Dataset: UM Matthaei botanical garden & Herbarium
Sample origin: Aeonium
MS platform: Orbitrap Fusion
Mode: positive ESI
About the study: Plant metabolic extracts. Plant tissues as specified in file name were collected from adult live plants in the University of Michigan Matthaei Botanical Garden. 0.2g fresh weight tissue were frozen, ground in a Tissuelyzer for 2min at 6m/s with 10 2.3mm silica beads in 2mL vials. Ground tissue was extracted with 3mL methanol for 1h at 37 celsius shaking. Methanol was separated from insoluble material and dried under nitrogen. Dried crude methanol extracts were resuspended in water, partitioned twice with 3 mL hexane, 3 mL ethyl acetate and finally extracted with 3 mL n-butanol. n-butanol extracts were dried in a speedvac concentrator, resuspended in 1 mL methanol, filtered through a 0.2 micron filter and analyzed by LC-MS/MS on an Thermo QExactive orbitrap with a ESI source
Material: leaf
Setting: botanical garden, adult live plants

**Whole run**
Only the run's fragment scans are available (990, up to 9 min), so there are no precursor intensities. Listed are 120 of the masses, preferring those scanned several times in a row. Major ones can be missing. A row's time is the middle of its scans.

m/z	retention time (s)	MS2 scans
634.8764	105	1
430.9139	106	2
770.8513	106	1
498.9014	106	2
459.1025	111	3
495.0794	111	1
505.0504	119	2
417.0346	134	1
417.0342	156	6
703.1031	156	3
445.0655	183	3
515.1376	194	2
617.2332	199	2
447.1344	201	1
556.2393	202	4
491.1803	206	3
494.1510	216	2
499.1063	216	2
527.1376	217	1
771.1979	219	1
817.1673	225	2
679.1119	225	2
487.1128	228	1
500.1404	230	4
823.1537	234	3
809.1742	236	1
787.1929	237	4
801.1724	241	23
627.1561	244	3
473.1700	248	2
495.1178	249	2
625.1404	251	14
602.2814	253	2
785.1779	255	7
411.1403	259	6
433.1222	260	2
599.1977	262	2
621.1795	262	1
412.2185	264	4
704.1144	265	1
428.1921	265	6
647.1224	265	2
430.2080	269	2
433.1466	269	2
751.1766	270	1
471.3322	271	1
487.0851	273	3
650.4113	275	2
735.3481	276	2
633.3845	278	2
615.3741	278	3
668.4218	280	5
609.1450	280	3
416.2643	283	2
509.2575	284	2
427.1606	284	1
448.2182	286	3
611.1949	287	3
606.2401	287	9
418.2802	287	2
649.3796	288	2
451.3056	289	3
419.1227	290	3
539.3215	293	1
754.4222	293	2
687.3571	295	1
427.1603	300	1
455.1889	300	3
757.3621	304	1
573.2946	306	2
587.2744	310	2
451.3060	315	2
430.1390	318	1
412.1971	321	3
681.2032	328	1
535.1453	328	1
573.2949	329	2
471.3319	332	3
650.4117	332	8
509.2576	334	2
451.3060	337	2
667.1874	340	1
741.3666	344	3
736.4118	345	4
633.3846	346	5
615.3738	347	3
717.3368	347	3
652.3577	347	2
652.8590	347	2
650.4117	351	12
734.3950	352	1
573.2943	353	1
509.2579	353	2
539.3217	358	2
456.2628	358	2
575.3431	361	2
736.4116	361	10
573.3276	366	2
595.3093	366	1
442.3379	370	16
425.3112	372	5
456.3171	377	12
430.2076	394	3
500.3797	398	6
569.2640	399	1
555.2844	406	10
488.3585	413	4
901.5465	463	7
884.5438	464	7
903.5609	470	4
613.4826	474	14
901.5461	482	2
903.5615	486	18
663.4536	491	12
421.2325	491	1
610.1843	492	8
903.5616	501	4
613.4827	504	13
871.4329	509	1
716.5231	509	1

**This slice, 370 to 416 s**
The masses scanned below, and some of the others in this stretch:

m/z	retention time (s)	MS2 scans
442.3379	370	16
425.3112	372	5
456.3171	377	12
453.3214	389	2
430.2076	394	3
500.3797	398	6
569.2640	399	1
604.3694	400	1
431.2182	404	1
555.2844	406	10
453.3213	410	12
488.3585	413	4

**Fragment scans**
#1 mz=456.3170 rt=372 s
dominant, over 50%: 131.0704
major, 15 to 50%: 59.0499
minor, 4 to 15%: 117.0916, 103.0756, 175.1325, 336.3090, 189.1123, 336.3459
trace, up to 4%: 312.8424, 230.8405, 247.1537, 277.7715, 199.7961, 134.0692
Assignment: Likely formula C21H42O9 ([M+NH4]+, ion C21H46NO9+). Estimated probability 0.99. Class: Organooxygen compounds.
Peaks:
189.1123 = C9H17O4+
175.1325 = C9H19O3+
131.0704 = C6H11O3+
117.0916 = C6H13O2+
103.0756 = C5H11O2+
59.0499 = C3H7O+
Possible structures for C21H42O9 [M+NH4]+ (probability):
CC(O)COC(C)COC(C)COC(C)COC(C)COC(C)COC(C)C(=O)O (in silico) (0.15)
CC(O)COC(C)COC(C)COC(C)COC(C)COC(C)COCCC(=O)O (0.05)
something else (0.80)

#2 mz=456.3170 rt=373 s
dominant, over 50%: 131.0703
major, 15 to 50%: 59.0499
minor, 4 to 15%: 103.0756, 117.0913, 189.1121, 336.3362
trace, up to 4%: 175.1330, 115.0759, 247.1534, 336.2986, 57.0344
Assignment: Likely formula C21H42O9 ([M+NH4]+, ion C21H46NO9+). Estimated probability 0.99.
Peaks:
189.1121 = C9H17O4+
131.0703 = C6H11O3+
117.0913 = C6H13O2+
103.0756 = C5H11O2+
59.0499 = C3H7O+
Possible structures for C21H42O9 [M+NH4]+ (probability):
CC(O)COC(C)COC(C)COC(C)COC(C)COC(C)COC(C)C(=O)O (in silico) (0.15)
CC(O)COC(C)COC(C)COC(C)COC(C)COC(C)COCCC(=O)O (0.05)
something else (0.80)

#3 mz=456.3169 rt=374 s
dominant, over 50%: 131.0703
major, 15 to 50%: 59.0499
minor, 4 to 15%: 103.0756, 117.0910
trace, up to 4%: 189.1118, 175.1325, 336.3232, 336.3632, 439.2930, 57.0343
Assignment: Likely formula C21H42O9 ([M+NH4]+, ion C21H46NO9+). Estimated probability 0.99. Class: Organooxygen compounds.
Peaks:
131.0703 = C6H11O3+
117.0910 = C6H13O2+
103.0756 = C5H11O2+
59.0499 = C3H7O+
Possible structures for C21H42O9 [M+NH4]+ (probability):
CC(O)COC(C)COC(C)COC(C)COC(C)COC(C)COC(C)C(=O)O (in silico) (0.15)
CC(O)COC(C)COC(C)COC(C)COC(C)COC(C)COCCC(=O)O (0.05)
something else (0.80)

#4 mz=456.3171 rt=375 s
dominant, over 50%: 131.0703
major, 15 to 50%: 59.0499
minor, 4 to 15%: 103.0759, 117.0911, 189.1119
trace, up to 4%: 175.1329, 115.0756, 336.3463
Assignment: Likely formula C21H42O9 ([M+NH4]+, ion C21H46NO9+). Estimated probability 0.99. Class: Organooxygen compounds.
Peaks:
189.1119 = C9H17O4+
131.0703 = C6H11O3+
117.0911 = C6H13O2+
103.0759 = C5H11O2+
59.0499 = C3H7O+
Possible structures for C21H42O9 [M+NH4]+ (probability):
CC(O)COC(C)COC(C)COC(C)COC(C)COC(C)COC(C)C(=O)O (in silico) (0.15)
CC(O)COC(C)COC(C)COC(C)COC(C)COC(C)COCCC(=O)O (0.05)
something else (0.80)

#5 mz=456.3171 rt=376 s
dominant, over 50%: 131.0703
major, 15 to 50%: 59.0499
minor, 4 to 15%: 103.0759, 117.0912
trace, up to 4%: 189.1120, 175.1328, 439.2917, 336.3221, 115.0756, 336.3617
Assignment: Likely formula C21H42O9 ([M+NH4]+, ion C21H46NO9+). Estimated probability 0.99. Class: Organooxygen compounds.
Peaks:
131.0703 = C6H11O3+
117.0912 = C6H13O2+
103.0759 = C5H11O2+
59.0499 = C3H7O+
Possible structures for C21H42O9 [M+NH4]+ (probability):
CC(O)COC(C)COC(C)COC(C)COC(C)COC(C)COC(C)C(=O)O (in silico) (0.15)
CC(O)COC(C)COC(C)COC(C)COC(C)COC(C)COCCC(=O)O (0.05)
something else (0.80)

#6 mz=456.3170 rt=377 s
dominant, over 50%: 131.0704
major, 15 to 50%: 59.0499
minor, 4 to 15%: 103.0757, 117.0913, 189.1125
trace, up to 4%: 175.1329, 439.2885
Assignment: Likely formula C21H42O9 ([M+NH4]+, ion C21H46NO9+). Estimated probability 0.99. Class: Organooxygen compounds.
Peaks:
189.1125 = C9H17O4+
131.0704 = C6H11O3+
117.0913 = C6H13O2+
103.0757 = C5H11O2+
59.0499 = C3H7O+
Possible structures for C21H42O9 [M+NH4]+ (probability):
CC(O)COC(C)COC(C)COC(C)COC(C)COC(C)COC(C)C(=O)O (in silico) (0.15)
CC(O)COC(C)COC(C)COC(C)COC(C)COC(C)COCCC(=O)O (0.05)
something else (0.80)

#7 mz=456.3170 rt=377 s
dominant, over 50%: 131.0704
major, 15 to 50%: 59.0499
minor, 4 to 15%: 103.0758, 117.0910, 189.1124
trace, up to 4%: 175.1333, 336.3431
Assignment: Likely formula C21H42O9 ([M+NH4]+, ion C21H46NO9+). Estimated probability 0.99. Class: Organooxygen compounds.
Peaks:
189.1124 = C9H17O4+
131.0704 = C6H11O3+
117.0910 = C6H13O2+
103.0758 = C5H11O2+
59.0499 = C3H7O+
Possible structures for C21H42O9 [M+NH4]+ (probability):
CC(O)COC(C)COC(C)COC(C)COC(C)COC(C)COC(C)C(=O)O (in silico) (0.15)
CC(O)COC(C)COC(C)COC(C)COC(C)COC(C)COCCC(=O)O (0.05)
something else (0.80)

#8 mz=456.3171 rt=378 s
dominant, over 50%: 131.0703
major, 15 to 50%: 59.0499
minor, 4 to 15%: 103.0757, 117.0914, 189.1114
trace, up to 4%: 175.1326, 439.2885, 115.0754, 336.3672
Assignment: Likely formula C21H42O9 ([M+NH4]+, ion C21H46NO9+). Estimated probability 0.99. Class: Organooxygen compounds.
Peaks:
189.1114 = C9H17O4+
131.0703 = C6H11O3+
117.0914 = C6H13O2+
103.0757 = C5H11O2+
59.0499 = C3H7O+
Possible structures for C21H42O9 [M+NH4]+ (probability):
CC(O)COC(C)COC(C)COC(C)COC(C)COC(C)COC(C)C(=O)O (in silico) (0.15)
CC(O)COC(C)COC(C)COC(C)COC(C)COC(C)COCCC(=O)O (0.05)
something else (0.80)

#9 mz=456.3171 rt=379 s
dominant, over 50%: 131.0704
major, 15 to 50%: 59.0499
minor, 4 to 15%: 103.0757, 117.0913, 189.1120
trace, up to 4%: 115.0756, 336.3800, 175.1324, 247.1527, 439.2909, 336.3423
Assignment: Likely formula C21H42O9 ([M+NH4]+, ion C21H46NO9+). Estimated probability 0.99. Class: Organooxygen compounds.
Peaks:
189.1120 = C9H17O4+
131.0704 = C6H11O3+
117.0913 = C6H13O2+
103.0757 = C5H11O2+
59.0499 = C3H7O+
Possible structures for C21H42O9 [M+NH4]+ (probability):
CC(O)COC(C)COC(C)COC(C)COC(C)COC(C)COC(C)C(=O)O (in silico) (0.15)
CC(O)COC(C)COC(C)COC(C)COC(C)COC(C)COCCC(=O)O (0.05)
something else (0.80)

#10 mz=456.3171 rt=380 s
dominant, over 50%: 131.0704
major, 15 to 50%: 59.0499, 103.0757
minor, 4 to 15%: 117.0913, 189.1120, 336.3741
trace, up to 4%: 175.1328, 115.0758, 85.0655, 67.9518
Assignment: Likely formula C21H42O9 ([M+NH4]+, ion C21H46NO9+). Estimated probability 0.99. Class: Organooxygen compounds.
Peaks:
189.1120 = C9H17O4+
131.0704 = C6H11O3+
117.0913 = C6H13O2+
103.0757 = C5H11O2+
59.0499 = C3H7O+
Possible structures for C21H42O9 [M+NH4]+ (probability):
CC(O)COC(C)COC(C)COC(C)COC(C)COC(C)COC(C)C(=O)O (in silico) (0.15)
CC(O)COC(C)COC(C)COC(C)COC(C)COC(C)COCCC(=O)O (0.05)
something else (0.80)

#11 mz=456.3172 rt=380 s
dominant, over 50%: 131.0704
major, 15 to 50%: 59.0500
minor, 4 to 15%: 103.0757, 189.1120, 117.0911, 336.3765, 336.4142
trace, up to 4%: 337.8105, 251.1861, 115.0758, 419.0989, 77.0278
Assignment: Likely formula C21H42O9 ([M+NH4]+, ion C21H46NO9+). Estimated probability 0.99. Class: Organooxygen compounds.
Peaks:
189.1120 = C9H17O4+
131.0704 = C6H11O3+
117.0911 = C6H13O2+
103.0757 = C5H11O2+
59.0500 = C3H7O+
Possible structures for C21H42O9 [M+NH4]+ (probability):
CC(O)COC(C)COC(C)COC(C)COC(C)COC(C)COC(C)C(=O)O (in silico) (0.15)
CC(O)COC(C)COC(C)COC(C)COC(C)COC(C)COCCC(=O)O (0.05)
something else (0.80)

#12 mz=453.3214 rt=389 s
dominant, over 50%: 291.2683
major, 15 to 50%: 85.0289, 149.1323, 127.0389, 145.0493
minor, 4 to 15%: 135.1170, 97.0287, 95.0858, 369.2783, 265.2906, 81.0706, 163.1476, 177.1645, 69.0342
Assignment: Best ion formula, uncertain: C26H45O6+. Estimated probability 0.82.
Peaks:
369.2783 = C25H37O2+
291.2683 = C20H35O+ loss of C6H10O5
265.2906 = C19H37+ loss of C7H8O6
177.1645 = C13H21+
163.1476 = C12H19+
149.1323 = C11H17+
145.0493 = C6H9O4+
135.1170 = C10H15+
127.0389 = C6H7O3+
97.0287 = C5H5O2+
95.0858 = C7H11+
85.0289 = C4H5O2+
81.0706 = C6H9+
69.0342 = C4H5O+

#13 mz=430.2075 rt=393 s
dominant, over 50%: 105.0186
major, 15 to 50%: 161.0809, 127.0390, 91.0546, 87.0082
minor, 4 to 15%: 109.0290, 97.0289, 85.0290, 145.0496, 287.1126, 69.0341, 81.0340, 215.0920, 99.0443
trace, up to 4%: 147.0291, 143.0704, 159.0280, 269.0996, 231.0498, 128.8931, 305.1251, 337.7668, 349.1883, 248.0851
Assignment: Likely formula C20H28O9 ([M+NH4]+, ion C20H32NO9+). Estimated probability 0.99.
Peaks:
287.1126 = C13H19O7+ loss of C7H13NO2
215.0920 = C10H15O5+
161.0809 = C7H13O4+
145.0496 = C6H9O4+
127.0390 = C6H7O3+
109.0290 = C6H5O2+
105.0186 = C3H5O4+
99.0443 = C5H7O2+
97.0289 = C5H5O2+
91.0546 = C7H7+
87.0082 = C3H3O3+
85.0290 = C4H5O2+
81.0340 = C5H5O+
69.0341 = C4H5O+

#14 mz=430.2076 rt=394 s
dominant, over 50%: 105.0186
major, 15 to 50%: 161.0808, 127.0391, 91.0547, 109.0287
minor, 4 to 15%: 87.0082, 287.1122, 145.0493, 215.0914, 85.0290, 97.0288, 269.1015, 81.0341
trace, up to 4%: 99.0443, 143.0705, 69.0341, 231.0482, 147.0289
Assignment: Likely formula C20H28O9 ([M+NH4]+, ion C20H32NO9+). Estimated probability 0.99.
Peaks:
287.1122 = C13H19O7+ loss of C7H13NO2
269.1015 = C13H17O6+ loss of C7H15NO3
215.0914 = C10H15O5+
161.0808 = C7H13O4+
145.0493 = C6H9O4+
127.0391 = C6H7O3+
109.0287 = C6H5O2+
105.0186 = C3H5O4+
97.0288 = C5H5O2+
91.0547 = C7H7+
87.0082 = C3H3O3+
85.0290 = C4H5O2+
81.0341 = C5H5O+

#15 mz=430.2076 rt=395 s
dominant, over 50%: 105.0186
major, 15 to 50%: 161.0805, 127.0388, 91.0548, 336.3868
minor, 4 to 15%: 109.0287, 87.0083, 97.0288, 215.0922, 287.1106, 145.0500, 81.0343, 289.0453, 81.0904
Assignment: Likely formula C20H28O9 ([M+NH4]+, ion C20H32NO9+). Estimated probability 0.98.
Peaks:
215.0922 = C10H15O5+
161.0805 = C7H13O4+
145.0500 = C6H9O4+
127.0388 = C6H7O3+
109.0287 = C6H5O2+
105.0186 = C3H5O4+
97.0288 = C5H5O2+
91.0548 = C7H7+
87.0083 = C3H3O3+
81.0343 = C5H5O+

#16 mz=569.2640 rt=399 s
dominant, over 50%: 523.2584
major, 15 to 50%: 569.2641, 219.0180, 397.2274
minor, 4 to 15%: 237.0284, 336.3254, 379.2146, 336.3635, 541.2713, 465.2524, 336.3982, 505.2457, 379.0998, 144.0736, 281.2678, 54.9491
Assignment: Best ion formula, uncertain: C34H37N2O6+. Estimated probability 0.63.
Peaks:
569.2641 = C34H37N2O6+ precursor
541.2713 = C33H37N2O5+ loss of CO
523.2584 = C33H35N2O4+ loss of CH2O2
465.2524 = C31H33N2O2+ loss of C3H4O4
397.2274 = C27H29N2O+ loss of C7H8O5

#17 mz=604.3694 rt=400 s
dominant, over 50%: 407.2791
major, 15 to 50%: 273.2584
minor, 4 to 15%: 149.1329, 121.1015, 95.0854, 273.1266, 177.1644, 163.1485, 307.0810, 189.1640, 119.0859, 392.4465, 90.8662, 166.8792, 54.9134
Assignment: Best ion formula, uncertain: C30H54NO11+. Estimated probability 0.81.
Peaks:
407.2791 = C24H39O5+ loss of C6H15NO6
307.0810 = C15H15O7+
273.2584 = C20H33+
273.1266 = C20H17O+
189.1640 = C14H21+
177.1644 = C13H21+
163.1485 = C12H19+
149.1329 = C11H17+
121.1015 = C9H13+
119.0859 = C9H11+
95.0854 = C7H11+

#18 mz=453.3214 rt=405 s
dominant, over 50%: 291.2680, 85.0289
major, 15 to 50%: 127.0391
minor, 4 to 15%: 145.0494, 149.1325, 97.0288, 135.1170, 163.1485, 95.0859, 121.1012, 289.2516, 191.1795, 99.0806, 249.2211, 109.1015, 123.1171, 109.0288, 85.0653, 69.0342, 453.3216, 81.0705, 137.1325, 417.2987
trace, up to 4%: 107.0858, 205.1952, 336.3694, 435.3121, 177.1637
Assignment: Best ion formula, uncertain: C26H45O6+. Estimated probability 0.82.
Peaks:
453.3216 = C26H45O6+ precursor
417.2987 = C26H41O4+ loss of 2 H2O
291.2680 = C20H35O+ loss of C6H10O5
289.2516 = C20H33O+ loss of C6H12O5
249.2211 = C17H29O+
191.1795 = C14H23+
163.1485 = C12H19+
149.1325 = C11H17+
145.0494 = C6H9O4+
137.1325 = C10H17+
135.1170 = C10H15+
127.0391 = C6H7O3+
123.1171 = C9H15+
121.1012 = C9H13+
109.1015 = C8H13+
109.0288 = C6H5O2+
99.0806 = C6H11O+
97.0288 = C5H5O2+
95.0859 = C7H11+
85.0653 = C5H9O+
85.0289 = C4H5O2+
81.0705 = C6H9+
69.0342 = C4H5O+

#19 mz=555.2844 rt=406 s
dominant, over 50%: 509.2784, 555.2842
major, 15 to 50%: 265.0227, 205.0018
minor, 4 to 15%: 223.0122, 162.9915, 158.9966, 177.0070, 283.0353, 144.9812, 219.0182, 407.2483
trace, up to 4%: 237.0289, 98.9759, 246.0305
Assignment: Losses from the precursor: CH2O2 to 509.2784. Tentative formulas, best first: C25H49O9P2+, score 0.25. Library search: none.

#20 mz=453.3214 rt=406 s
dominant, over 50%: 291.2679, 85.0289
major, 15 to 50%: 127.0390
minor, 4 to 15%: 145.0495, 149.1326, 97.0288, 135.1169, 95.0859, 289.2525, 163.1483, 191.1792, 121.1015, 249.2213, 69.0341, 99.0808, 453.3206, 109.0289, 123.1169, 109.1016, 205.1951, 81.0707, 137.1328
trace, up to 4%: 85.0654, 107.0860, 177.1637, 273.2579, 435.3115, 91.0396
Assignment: Best ion formula, uncertain: C26H45O6+. Estimated probability 0.82.
Peaks:
453.3206 = C26H45O6+ precursor
291.2679 = C20H35O+ loss of C6H10O5
289.2525 = C20H33O+ loss of C6H12O5
249.2213 = C17H29O+
205.1951 = C15H25+
191.1792 = C14H23+
163.1483 = C12H19+
149.1326 = C11H17+
145.0495 = C6H9O4+
137.1328 = C10H17+
135.1169 = C10H15+
127.0390 = C6H7O3+
123.1169 = C9H15+
121.1015 = C9H13+
109.1016 = C8H13+
109.0289 = C6H5O2+
99.0808 = C6H11O+
97.0288 = C5H5O2+
95.0859 = C7H11+
85.0289 = C4H5O2+
81.0707 = C6H9+
69.0341 = C4H5O+

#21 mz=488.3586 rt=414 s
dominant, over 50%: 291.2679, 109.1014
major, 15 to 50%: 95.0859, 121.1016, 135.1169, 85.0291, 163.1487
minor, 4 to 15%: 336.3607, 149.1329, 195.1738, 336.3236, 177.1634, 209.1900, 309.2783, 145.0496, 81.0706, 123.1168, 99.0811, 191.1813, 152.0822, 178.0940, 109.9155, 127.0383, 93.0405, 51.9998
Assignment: Likely formula C26H46O7 ([M+NH4]+, ion C26H50NO7+). Estimated probability 0.97. Class: Prenol lipids.
Peaks:
309.2783 = C20H37O2+ loss of C6H13NO5
291.2679 = C20H35O+ loss of C6H15NO6
209.1900 = C14H25O+
195.1738 = C13H23O+
177.1634 = C13H21+
163.1487 = C12H19+
149.1329 = C11H17+
145.0496 = C6H9O4+
135.1169 = C10H15+
127.0383 = C6H7O3+
123.1168 = C9H15+
121.1016 = C9H13+
109.1014 = C8H13+
99.0811 = C6H11O+
95.0859 = C7H11+
85.0291 = C4H5O2+
81.0706 = C6H9+

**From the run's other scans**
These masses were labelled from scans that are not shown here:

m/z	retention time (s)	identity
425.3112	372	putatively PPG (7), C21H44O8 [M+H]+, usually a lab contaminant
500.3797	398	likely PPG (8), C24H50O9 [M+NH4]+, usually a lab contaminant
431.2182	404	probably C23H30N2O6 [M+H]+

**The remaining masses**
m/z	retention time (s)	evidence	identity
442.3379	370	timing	probably [M+NH4]+ of the molecule that gives 425.3112 (putatively PPG (7)), usually a lab contaminant
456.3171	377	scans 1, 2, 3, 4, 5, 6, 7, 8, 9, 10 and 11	probably C21H42O9 [M+NH4]+
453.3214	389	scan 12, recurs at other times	tentatively C26H45O6+ (perhaps background, or a peak's tail)
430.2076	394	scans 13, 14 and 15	probably C20H28O9 [M+NH4]+
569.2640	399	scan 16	tentatively C34H37N2O6+
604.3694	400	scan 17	tentatively C30H54NO11+
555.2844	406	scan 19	unknown
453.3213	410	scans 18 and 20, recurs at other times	tentatively C26H45O6+ (perhaps background, or a peak's tail)
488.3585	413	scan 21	probably C26H46O7 [M+NH4]+

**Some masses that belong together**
- At 372 s, 2 masses probably come from one molecule, putatively PPG (7) (C21H44O8), usually a lab contaminant: 425.3112 [M+H]+ and 442.3379 [M+NH4]+.